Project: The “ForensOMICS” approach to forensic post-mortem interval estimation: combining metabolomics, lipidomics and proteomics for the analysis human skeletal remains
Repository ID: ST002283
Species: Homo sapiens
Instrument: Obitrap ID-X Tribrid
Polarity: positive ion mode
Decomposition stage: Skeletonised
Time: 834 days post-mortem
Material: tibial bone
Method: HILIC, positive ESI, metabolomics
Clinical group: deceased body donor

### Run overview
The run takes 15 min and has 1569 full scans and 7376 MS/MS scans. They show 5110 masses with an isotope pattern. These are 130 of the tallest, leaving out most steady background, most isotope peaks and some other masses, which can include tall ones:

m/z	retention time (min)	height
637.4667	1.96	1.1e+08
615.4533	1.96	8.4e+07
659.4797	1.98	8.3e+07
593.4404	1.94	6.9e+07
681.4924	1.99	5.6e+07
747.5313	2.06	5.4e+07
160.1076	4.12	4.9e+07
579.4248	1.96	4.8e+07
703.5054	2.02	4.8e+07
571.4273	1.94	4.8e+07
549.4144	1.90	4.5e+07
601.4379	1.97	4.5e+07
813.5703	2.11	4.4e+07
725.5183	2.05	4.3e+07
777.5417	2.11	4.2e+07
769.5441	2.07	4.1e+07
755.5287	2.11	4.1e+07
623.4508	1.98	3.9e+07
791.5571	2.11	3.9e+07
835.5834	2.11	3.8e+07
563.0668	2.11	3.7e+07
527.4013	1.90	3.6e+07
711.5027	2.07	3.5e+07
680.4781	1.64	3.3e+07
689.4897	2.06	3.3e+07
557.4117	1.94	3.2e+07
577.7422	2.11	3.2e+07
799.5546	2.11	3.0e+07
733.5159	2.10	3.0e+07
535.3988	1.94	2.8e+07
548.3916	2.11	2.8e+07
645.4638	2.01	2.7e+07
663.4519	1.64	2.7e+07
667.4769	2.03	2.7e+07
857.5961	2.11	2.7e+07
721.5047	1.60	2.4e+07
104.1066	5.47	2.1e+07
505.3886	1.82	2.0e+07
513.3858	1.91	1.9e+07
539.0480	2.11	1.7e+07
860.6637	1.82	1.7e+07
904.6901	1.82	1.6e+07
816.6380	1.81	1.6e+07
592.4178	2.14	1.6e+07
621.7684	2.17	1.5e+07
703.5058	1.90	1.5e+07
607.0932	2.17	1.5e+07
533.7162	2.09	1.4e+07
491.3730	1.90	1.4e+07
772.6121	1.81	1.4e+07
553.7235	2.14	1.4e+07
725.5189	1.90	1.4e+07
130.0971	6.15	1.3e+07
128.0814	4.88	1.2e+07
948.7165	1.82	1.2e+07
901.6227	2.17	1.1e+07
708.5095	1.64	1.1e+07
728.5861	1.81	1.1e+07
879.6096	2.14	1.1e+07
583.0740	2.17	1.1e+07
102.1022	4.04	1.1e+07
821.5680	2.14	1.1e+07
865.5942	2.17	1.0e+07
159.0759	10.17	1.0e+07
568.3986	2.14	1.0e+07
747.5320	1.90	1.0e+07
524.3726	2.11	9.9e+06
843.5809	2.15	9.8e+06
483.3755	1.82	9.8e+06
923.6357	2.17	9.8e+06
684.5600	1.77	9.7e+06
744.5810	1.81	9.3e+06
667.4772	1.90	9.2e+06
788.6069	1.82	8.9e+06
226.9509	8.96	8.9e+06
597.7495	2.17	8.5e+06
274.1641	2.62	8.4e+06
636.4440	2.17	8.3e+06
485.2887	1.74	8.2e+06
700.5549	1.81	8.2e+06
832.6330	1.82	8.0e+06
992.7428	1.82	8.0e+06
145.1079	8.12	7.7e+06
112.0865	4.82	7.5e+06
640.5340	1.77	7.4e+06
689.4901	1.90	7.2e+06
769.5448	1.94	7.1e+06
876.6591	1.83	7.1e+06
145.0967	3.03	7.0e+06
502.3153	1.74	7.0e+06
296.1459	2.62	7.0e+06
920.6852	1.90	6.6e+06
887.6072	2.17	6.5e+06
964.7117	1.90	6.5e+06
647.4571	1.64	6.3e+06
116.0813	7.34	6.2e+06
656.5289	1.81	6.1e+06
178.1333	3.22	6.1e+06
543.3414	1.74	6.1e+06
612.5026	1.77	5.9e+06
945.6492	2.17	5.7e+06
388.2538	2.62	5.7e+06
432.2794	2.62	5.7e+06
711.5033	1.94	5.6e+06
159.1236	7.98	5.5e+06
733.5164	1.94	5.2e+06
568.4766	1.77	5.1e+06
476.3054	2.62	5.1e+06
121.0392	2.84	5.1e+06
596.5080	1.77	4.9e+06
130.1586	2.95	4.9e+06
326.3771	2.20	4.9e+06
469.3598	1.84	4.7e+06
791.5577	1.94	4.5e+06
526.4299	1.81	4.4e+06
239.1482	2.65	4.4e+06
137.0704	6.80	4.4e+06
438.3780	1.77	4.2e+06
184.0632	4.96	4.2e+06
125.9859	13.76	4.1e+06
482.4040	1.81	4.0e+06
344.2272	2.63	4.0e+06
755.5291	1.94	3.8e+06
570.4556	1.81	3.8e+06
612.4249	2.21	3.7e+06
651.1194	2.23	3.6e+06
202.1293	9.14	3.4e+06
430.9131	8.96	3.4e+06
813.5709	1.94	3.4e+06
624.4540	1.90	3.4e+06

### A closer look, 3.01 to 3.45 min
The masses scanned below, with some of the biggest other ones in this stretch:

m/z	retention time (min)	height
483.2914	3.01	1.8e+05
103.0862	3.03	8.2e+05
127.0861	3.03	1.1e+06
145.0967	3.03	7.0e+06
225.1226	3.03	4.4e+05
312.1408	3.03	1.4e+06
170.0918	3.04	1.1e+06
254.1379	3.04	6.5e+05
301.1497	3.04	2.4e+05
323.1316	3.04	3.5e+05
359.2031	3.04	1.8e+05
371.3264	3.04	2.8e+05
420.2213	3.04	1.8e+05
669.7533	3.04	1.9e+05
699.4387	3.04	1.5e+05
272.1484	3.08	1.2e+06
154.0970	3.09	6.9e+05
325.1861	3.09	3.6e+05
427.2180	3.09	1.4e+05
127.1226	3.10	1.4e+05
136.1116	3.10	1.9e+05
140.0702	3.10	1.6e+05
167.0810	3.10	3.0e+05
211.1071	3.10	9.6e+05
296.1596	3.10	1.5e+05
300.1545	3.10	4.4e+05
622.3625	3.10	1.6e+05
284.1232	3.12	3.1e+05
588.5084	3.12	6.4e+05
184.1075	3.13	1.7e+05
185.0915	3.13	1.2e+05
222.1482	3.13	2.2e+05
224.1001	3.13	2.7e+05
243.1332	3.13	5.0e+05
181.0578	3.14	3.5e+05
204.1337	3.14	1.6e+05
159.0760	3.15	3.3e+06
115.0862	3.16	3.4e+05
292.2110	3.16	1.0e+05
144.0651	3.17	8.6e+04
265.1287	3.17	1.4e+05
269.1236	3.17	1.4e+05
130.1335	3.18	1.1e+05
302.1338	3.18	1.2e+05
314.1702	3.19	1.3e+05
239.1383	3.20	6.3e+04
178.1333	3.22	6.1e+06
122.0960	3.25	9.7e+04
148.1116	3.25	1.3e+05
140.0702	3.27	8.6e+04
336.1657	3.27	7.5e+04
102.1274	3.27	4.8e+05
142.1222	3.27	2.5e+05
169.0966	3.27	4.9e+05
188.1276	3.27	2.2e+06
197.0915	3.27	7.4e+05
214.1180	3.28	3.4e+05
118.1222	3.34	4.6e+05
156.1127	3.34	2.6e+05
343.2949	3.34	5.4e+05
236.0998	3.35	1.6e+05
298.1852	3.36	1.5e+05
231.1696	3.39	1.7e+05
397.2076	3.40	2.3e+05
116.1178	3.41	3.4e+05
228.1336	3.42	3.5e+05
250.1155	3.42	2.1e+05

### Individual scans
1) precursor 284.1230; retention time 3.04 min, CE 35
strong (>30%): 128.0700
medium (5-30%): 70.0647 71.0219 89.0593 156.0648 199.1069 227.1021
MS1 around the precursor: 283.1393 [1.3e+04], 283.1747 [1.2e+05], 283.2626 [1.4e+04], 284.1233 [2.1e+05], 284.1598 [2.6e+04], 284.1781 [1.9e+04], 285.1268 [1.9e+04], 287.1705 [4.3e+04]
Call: C12H18N3O5+; most likely C12H17N3O5 as [M+H]+. No structure assigned.
Peak assignments: 227.1021 = C10H15N2O4+ | 199.1069 = C9H15N2O3+ | 156.0648 = C7H10NO3+ | 128.0700 = C6H10NO2+ | 89.0593 = C4H9O2+ | 70.0647 = C4H8N+
Possible structures for C12H17N3O5 [M+H]+ (probability): CC1NC(=O)C2CCCN2C(=O)COC(=O)CNC1=O (in silico): 0.09 | Cyclopetide 2, O=C(O)CCC1N=C(O)C2CCCN2C(=O)CN=C1O: 0.04 | none of these: 0.87

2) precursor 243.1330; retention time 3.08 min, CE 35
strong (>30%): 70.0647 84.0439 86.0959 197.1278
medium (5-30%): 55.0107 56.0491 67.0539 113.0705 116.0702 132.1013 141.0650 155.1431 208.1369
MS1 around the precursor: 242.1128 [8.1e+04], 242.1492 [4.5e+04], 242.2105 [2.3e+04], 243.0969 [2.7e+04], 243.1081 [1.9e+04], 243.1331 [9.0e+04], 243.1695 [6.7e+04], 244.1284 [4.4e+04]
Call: Composition C11H19N2O4+; not identified further. Likely class: Carboxylic acids and derivatives.
Peak assignments: 197.1278 = C10H17N2O2+ | 155.1431 = C10H19O+ | 141.0650 = C6H9N2O2+ | 132.1013 = C6H14NO2+ | 116.0702 = C5H10NO2+ | 113.0705 = C5H9N2O+ | 86.0959 = C5H12N+ | 84.0439 = C4H6NO+ | 70.0647 = C4H8N+ | 67.0539 = C5H7+ | 56.0491 = C3H6N+

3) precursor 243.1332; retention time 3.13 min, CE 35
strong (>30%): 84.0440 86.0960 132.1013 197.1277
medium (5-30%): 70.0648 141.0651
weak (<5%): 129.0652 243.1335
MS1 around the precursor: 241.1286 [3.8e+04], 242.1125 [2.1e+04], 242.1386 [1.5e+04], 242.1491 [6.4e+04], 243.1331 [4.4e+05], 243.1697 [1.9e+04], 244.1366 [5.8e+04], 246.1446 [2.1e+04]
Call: Composition C11H19N2O4+; not identified further. Likely class: Carboxylic acids and derivatives.
Peak assignments: 243.1335 = precursor | 197.1277 = C10H17N2O2+ | 141.0651 = C6H9N2O2+ | 132.1013 = C6H14NO2+ | 129.0652 = C5H9N2O2+ | 86.0960 = C5H12N+ | 84.0440 = C4H6NO+ | 70.0648 = C4H8N+

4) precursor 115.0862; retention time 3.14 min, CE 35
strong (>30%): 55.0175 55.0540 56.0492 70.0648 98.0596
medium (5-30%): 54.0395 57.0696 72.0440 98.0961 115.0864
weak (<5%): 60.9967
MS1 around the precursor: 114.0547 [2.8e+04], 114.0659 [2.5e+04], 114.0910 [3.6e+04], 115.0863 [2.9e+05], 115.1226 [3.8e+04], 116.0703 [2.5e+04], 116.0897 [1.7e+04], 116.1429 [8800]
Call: Composition C5H11N2O+; not identified further.
Peak assignments: 115.0864 = precursor | 98.0596 = C5H8NO+ | 72.0440 = C3H6NO+ | 70.0648 = C4H8N+ | 57.0696 = C4H9+ | 56.0492 = C3H6N+ | 55.0540 = C4H7+ | 55.0175 = C3H3O+

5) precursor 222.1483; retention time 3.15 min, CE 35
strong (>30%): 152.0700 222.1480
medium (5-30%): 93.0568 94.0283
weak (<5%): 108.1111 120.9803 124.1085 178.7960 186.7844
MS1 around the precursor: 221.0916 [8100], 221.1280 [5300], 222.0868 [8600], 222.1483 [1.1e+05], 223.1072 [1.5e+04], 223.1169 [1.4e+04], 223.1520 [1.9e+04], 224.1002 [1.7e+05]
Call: Composition C13H20NO2+; not identified further.
Peak assignments: 222.1480 = precursor | 152.0700 = C8H10NO2+ | 94.0283 = C5H4NO+ | 93.0568 = C6H7N+•

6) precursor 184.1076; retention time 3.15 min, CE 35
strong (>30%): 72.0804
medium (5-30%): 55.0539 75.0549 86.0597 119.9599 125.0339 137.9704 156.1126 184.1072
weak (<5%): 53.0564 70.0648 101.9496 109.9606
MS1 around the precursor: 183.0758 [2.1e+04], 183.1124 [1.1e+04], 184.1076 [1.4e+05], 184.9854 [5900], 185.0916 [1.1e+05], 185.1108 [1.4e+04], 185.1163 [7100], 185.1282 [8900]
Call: Composition C8H14N3O2+; not identified further.
Peak assignments: 184.1072 = precursor | 156.1126 = C7H14N3O+ | 125.0339 = C5H5N2O2+ | 86.0597 = C4H8NO+ | 75.0549 = C2H7N2O+ | 72.0804 = C4H10N+ | 70.0648 = C4H8N+ | 55.0539 = C4H7+

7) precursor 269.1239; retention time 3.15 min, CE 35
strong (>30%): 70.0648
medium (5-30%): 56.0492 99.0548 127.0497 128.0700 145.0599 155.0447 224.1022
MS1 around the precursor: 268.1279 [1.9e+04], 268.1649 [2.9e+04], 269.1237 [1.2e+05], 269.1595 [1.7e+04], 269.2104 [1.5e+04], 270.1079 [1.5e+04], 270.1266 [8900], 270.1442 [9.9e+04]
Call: C11H17N4O4+; most likely C11H16N4O4 as [M+H]+. No structure assigned.
Peak assignments: 224.1022 = C10H14N3O3+ | 155.0447 = C6H7N2O3+ | 145.0599 = C5H9N2O3+ | 128.0700 = C6H10NO2+ | 127.0497 = C5H7N2O2+ | 99.0548 = C4H7N2O+ | 70.0648 = C4H8N+ | 56.0492 = C3H6N+
Possible structures for C11H16N4O4 [M+H]+ (probability): CN1CC(=O)N(CC(=O)N2CCCC2C(N)=O)C1=O (in silico): 0.16 | none of these: 0.84

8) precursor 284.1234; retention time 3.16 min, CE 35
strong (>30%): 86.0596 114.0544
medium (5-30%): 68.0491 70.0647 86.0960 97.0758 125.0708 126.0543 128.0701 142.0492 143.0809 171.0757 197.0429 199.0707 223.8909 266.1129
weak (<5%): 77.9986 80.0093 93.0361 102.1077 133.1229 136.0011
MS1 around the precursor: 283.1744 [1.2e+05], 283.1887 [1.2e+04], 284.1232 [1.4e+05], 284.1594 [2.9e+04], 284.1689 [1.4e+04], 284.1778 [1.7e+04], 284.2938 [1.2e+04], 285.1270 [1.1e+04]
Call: Composition C12H18N3O5+; not identified further. Likely class: Carboxylic acids and derivatives.
Peak assignments: 266.1129 = C12H16N3O4+ | 199.0707 = C8H11N2O4+ | 197.0429 = C9H9O5+ | 171.0757 = C7H11N2O3+ | 143.0809 = C6H11N2O2+ | 142.0492 = C6H8NO3+ | 128.0701 = C6H10NO2+ | 126.0543 = C6H8NO2+ | 125.0708 = C6H9N2O+ | 114.0544 = C5H8NO2+ | 97.0758 = C5H9N2+ | 86.0960 = C5H12N+ | 86.0596 = C4H8NO+ | 70.0647 = C4H8N+ | 68.0491 = C4H6N+

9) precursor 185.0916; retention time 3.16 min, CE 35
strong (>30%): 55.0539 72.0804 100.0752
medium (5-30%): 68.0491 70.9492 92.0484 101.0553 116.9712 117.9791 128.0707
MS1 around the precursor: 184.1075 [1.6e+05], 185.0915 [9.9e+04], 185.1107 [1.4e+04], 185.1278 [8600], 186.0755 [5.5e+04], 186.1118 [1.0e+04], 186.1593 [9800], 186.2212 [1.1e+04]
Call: Composition C8H13N2O3+; not identified further.
Peak assignments: 128.0707 = C6H10NO2+ | 100.0752 = C5H10NO+ | 92.0484 = C6H6N+ | 72.0804 = C4H10N+ | 68.0491 = C4H6N+ | 55.0539 = C4H7+

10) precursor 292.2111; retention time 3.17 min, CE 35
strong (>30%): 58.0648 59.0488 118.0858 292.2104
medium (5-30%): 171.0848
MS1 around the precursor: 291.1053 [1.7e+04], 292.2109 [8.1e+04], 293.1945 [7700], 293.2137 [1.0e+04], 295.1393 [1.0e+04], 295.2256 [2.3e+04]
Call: Ion formula probably C14H30NO5+.
Peak assignments: 292.2104 = precursor | 118.0858 = C5H12NO2+ | 59.0488 = C3H7O+ | 58.0648 = C3H8N+

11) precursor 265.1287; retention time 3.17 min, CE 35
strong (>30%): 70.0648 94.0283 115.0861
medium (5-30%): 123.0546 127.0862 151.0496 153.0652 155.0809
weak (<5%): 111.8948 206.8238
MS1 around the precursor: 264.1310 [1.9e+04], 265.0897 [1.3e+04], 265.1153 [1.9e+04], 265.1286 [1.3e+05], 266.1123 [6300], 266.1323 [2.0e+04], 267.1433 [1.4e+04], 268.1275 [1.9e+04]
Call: C12H17N4O3+; most likely C12H16N4O3 as [M+H]+. No structure assigned. Likely class: Carboxylic acids and derivatives.
Peak assignments: 155.0809 = C7H11N2O2+ | 153.0652 = C7H9N2O2+ | 151.0496 = C7H7N2O2+ | 127.0862 = C6H11N2O+ | 123.0546 = C6H7N2O+ | 115.0861 = C5H11N2O+ | 94.0283 = C5H4NO+ | 70.0648 = C4H8N+

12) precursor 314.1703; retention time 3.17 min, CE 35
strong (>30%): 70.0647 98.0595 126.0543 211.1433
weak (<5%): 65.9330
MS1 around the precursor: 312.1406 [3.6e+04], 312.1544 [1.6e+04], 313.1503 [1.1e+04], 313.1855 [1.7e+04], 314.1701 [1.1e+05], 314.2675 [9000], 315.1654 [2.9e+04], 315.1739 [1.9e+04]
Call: C14H24N3O5+; most likely C14H23N3O5 as [M+H]+. No structure assigned.
Peak assignments: 211.1433 = C11H19N2O2+ | 126.0543 = C6H8NO2+ | 98.0595 = C5H8NO+ | 70.0647 = C4H8N+
Possible structures for C14H23N3O5 [M+H]+ (probability): CC(C)CC(NC(=O)C1CCCN1C=O)C(=O)NCC(=O)O (in silico): 0.08 | CCC(C)C(NC(=O)C1CCCN1C=O)C(=O)NCC(=O)O (in silico): 0.08 | none of these: 0.84

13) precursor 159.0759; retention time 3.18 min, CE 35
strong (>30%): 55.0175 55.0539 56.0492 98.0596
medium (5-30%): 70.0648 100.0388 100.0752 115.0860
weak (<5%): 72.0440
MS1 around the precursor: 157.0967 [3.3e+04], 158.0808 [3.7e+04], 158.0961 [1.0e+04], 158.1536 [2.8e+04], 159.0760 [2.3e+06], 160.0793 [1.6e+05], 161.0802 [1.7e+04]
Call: Composition C6H11N2O3+; not identified further.
Peak assignments: 115.0860 = C5H11N2O+ | 100.0752 = C5H10NO+ | 100.0388 = C4H6NO2+ | 98.0596 = C5H8NO+ | 72.0440 = C3H6NO+ | 70.0648 = C4H8N+ | 56.0492 = C3H6N+ | 55.0539 = C4H7+ | 55.0175 = C3H3O+
Possible structures for C6H10N2O3 [M+H]+ (probability): (5-oxopyrrolidin-2-yl)methylcarbamic acid, O=C(O)NCC1CCC(=O)N1: 0.08 | 3-(2-oxo-1,3-oxazolidin-5-yl)propanamide, NC(=O)CCC1CNC(=O)O1: 0.05 | (6-oxopiperidin-3-yl)carbamic acid, O=C(O)NC1CCC(=O)NC1: 0.03 | none of these: 0.84

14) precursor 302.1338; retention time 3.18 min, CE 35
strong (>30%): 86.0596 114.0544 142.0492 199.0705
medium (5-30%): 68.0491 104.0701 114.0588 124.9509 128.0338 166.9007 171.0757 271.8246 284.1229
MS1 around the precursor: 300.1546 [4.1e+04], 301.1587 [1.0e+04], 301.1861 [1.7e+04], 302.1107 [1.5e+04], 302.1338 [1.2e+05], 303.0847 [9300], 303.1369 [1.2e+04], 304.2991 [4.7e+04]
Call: C12H20N3O6+; most likely C12H19N3O6 as [M+H]+. No structure assigned. Likely class: Carboxylic acids and derivatives.
Peak assignments: 284.1229 = C12H18N3O5+ | 199.0705 = C8H11N2O4+ | 171.0757 = C7H11N2O3+ | 142.0492 = C6H8NO3+ | 128.0338 = C5H6NO3+ | 114.0544 = C5H8NO2+ | 104.0701 = C4H10NO2+ | 86.0596 = C4H8NO+ | 68.0491 = C4H6N+

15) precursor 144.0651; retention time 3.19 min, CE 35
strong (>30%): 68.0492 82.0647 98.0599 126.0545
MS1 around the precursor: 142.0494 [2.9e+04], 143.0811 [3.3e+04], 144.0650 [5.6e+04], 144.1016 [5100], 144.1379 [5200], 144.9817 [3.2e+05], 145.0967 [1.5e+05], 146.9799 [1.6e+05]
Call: C6H10NO3+; most likely C6H9NO3 as [M+H]+. No structure assigned.
Peak assignments: 126.0545 = C6H8NO2+ | 98.0599 = C5H8NO+ | 82.0647 = C5H8N+ | 68.0492 = C4H6N+
Possible structures for C6H9NO3 [M+H]+ (probability): 2-hydroxy-2-azabicyclo[3.1.0]hexane-1-carboxylic acid, O=C(O)C12CC1CCN2O: 0.08 | 4-(2-hydroxyethyl)-3-methyl-4H-1,2-oxazol-5-one, CC1=NOC(=O)C1CCO: 0.03 | none of these: 0.89

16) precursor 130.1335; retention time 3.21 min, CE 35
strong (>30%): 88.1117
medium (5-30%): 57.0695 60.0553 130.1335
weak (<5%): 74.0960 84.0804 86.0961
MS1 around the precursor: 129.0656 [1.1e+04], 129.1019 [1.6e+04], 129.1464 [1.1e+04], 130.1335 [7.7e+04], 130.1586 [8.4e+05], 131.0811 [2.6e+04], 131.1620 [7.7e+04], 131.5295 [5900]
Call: C6H16N3+; most likely C6H15N3 as [M+H]+. No structure assigned. Likely class: Organonitrogen compounds.
Peak assignments: 130.1335 = precursor | 88.1117 = C5H14N+ | 86.0961 = C5H12N+ | 84.0804 = C5H10N+ | 74.0960 = C4H12N+ | 57.0695 = C4H9+
Possible structures for C6H15N3 [M+H]+ (probability): 2-pentylguanidine, CCCCCN=C(N)N: 0.06 | 2-(3-methylbutyl)guanidine, CC(C)CCN=C(N)N: 0.05 | none of these: 0.89

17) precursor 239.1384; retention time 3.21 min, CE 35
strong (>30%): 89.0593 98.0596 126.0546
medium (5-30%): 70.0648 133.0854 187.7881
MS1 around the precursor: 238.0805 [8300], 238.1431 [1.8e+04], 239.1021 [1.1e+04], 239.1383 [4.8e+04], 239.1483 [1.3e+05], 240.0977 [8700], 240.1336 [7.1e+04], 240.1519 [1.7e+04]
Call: Composition C12H19N2O3+; not identified further.
Peak assignments: 126.0546 = C6H8NO2+ | 98.0596 = C5H8NO+ | 70.0648 = C4H8N+
Possible structures for C12H18N2O3 [M+H]+ (probability): O=C1CCCN1CC(=O)N1CC(O)(C2CC2)C1: 0.19 | none of these: 0.81

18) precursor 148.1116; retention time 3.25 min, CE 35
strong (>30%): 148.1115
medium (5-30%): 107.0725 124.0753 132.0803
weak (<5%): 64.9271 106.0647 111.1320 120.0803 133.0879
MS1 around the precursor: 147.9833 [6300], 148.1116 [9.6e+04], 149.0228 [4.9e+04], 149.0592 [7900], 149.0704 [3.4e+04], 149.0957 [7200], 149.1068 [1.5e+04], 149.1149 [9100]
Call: Composition C10H14N+; not identified further.
Peak assignments: 148.1115 = precursor | 132.0803 = C9H10N+ | 120.0803 = C8H10N+ | 107.0725 = C7H9N+• | 106.0647 = C7H8N+

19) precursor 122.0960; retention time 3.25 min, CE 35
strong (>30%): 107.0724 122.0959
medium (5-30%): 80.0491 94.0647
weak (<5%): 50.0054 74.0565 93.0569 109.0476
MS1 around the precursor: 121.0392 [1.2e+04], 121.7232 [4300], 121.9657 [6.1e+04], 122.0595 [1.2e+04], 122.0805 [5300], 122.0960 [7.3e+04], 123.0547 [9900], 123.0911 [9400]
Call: Composition C8H12N+; not identified further.
Peak assignments: 122.0959 = precursor | 107.0724 = C7H9N+• | 94.0647 = C6H8N+ | 93.0569 = C6H7N+• | 80.0491 = C5H6N+

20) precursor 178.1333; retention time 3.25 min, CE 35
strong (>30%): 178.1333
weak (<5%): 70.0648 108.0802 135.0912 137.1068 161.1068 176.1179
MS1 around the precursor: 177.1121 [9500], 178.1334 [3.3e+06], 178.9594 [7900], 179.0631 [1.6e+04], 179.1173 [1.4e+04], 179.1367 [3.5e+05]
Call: Composition C10H16N3+; not identified further.
Peak assignments: 178.1333 = precursor | 161.1068 = C10H13N2+ | 137.1068 = C8H13N2+ | 135.0912 = C8H11N2+ | 108.0802 = C7H10N+ | 70.0648 = C4H8N+

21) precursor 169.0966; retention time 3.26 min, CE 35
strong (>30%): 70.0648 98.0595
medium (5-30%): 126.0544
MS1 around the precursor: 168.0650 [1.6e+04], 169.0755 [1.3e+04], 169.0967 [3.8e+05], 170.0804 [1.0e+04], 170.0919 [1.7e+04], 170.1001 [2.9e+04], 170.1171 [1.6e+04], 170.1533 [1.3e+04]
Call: Composition C8H13N2O2+; not identified further.
Peak assignments: 126.0544 = C6H8NO2+ | 98.0595 = C5H8NO+ | 70.0648 = C4H8N+

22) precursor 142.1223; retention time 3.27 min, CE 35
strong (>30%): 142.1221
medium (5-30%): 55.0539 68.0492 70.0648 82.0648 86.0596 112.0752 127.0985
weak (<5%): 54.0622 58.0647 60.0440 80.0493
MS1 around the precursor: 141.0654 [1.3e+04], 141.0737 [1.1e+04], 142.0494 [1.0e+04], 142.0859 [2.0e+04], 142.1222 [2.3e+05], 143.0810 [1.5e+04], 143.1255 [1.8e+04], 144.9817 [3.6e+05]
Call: Composition C8H16NO+; not identified further. May be an in-source fragment.
Peak assignments: 142.1221 = precursor | 112.0752 = C6H10NO+ | 86.0596 = C4H8NO+ | 82.0648 = C5H8N+ | 80.0493 = C5H6N+ | 70.0648 = C4H8N+ | 68.0492 = C4H6N+ | 60.0440 = C2H6NO+ | 58.0647 = C3H8N+ | 55.0539 = C4H7+

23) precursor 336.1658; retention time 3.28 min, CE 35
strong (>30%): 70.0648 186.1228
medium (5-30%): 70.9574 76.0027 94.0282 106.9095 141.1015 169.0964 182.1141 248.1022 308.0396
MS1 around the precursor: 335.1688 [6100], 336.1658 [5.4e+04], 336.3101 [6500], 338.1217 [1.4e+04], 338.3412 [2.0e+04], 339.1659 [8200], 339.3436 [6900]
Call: C15H22N5O4+; most likely C15H21N5O4 as [M+H]+. No structure assigned. Likely class: Carboxylic acids and derivatives.
Peak assignments: 248.1022 = C12H14N3O3+ | 186.1228 = C8H16N3O2+ | 169.0964 = C8H13N2O2+ | 141.1015 = C7H13N2O+ | 94.0282 = C5H4NO+ | 76.0027 = CH2NO3+ | 70.0648 = C4H8N+
Possible structures for C15H21N5O4 [M+H]+ (probability): CC(NC(=O)C1CCCN1C(=O)CNC(=O)c1ccc[nH]1)C(N)=O (in silico): 0.17 | none of these: 0.83

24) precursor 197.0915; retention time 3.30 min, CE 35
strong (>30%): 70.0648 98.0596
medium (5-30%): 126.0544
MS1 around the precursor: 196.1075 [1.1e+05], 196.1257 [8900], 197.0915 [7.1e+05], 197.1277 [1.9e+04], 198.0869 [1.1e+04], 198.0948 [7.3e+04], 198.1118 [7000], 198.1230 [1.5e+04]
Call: Composition C9H13N2O3+; not identified further.
Peak assignments: 126.0544 = C6H8NO2+ | 98.0596 = C5H8NO+ | 70.0648 = C4H8N+
Possible structures for C9H14N2O4 [M+H-H2O]+ (probability): 2-[[2-(2-oxopyrrolidin-1-yl)acetyl]amino]propanoic acid, CC(NC(=O)CN1CCCC1=O)C(=O)O: 0.23 | none of these: 0.77

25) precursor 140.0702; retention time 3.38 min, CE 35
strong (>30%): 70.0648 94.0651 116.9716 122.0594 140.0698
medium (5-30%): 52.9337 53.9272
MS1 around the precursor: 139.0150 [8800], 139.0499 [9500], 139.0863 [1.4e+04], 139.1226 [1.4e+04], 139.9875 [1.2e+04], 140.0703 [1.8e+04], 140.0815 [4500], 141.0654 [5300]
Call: Composition C7H10NO2+; not identified further.
Peak assignments: 140.0698 = precursor | 122.0594 = C7H8NO+ | 94.0651 = C6H8N+ | 70.0648 = C4H8N+

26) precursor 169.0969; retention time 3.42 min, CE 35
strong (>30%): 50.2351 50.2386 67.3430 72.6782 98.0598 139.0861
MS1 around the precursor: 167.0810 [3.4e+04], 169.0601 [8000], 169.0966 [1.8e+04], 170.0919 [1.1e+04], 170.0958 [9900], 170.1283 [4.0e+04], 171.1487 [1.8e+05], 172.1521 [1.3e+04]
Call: C8H13N2O2+; most likely C8H12N2O2 as [M+H]+. No structure assigned. This scan alone may not settle the call.
Peak assignments: 139.0861 = C7H11N2O+ | 98.0598 = C5H8NO+

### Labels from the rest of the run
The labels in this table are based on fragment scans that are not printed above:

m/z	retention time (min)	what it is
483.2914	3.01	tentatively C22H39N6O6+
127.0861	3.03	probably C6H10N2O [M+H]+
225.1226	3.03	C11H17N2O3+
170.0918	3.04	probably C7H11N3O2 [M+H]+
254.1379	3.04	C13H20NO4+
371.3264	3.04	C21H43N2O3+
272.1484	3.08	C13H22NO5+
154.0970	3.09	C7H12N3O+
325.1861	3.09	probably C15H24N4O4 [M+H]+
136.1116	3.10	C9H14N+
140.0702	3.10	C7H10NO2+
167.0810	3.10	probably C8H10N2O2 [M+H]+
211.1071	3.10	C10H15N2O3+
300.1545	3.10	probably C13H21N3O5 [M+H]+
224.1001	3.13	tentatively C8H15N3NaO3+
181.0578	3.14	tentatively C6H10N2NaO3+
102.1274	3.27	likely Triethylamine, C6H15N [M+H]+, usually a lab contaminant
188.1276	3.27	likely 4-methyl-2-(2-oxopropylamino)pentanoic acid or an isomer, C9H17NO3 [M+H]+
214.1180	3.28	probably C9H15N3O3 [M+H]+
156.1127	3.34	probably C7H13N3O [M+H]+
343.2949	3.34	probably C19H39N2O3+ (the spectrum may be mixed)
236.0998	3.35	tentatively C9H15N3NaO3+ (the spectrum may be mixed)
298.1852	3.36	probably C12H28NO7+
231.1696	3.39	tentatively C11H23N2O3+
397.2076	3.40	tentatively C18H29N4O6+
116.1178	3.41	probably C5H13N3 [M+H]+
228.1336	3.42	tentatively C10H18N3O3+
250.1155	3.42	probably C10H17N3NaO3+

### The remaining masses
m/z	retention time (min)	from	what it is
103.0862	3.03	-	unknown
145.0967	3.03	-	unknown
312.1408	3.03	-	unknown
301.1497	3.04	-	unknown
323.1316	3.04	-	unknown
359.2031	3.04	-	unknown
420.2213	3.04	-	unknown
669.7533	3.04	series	probably a PEG-type polymer or detergent, in a series 44.026 Da apart in neutral mass
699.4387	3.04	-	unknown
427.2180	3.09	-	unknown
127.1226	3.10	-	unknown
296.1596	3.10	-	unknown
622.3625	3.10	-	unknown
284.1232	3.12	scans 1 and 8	probably C12H17N3O5 [M+H]+
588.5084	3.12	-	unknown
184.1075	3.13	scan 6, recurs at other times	C8H14N3O2+ (perhaps background, or a peak's tail)
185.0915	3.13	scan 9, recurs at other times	C8H13N2O3+ (perhaps background, or a peak's tail)
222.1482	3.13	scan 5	C13H20NO2+
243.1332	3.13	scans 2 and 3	C11H19N2O4+
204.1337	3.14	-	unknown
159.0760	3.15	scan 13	C6H11N2O3+
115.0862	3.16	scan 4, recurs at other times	C5H11N2O+ (perhaps background, or a peak's tail)
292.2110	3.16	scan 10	tentatively C14H30NO5+
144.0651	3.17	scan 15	probably C6H9NO3 [M+H]+
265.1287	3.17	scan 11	probably C12H16N4O3 [M+H]+
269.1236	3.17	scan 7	probably C11H16N4O4 [M+H]+
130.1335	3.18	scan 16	probably C6H15N3 [M+H]+
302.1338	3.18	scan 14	probably C12H19N3O6 [M+H]+
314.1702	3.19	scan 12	probably C14H23N3O5 [M+H]+
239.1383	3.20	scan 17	C12H19N2O3+
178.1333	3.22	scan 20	C10H16N3+
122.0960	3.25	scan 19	C8H12N+
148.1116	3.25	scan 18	C10H14N+
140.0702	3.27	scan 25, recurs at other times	C7H10NO2+ (perhaps background, or a peak's tail)
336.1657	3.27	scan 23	probably C15H21N5O4 [M+H]+
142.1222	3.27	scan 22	C8H16NO+
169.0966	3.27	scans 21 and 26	probably C8H12N2O2 [M+H]+
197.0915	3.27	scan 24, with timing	probably [M+H-NH3]+ of the molecule that gives 214.1180 (C9H15N3O3)
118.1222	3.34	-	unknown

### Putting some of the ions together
- At 3.28 min, 2 masses probably come from one molecule, C9H15N3O3: 214.1180 [M+H]+ and 197.0915 [M+H-NH3]+.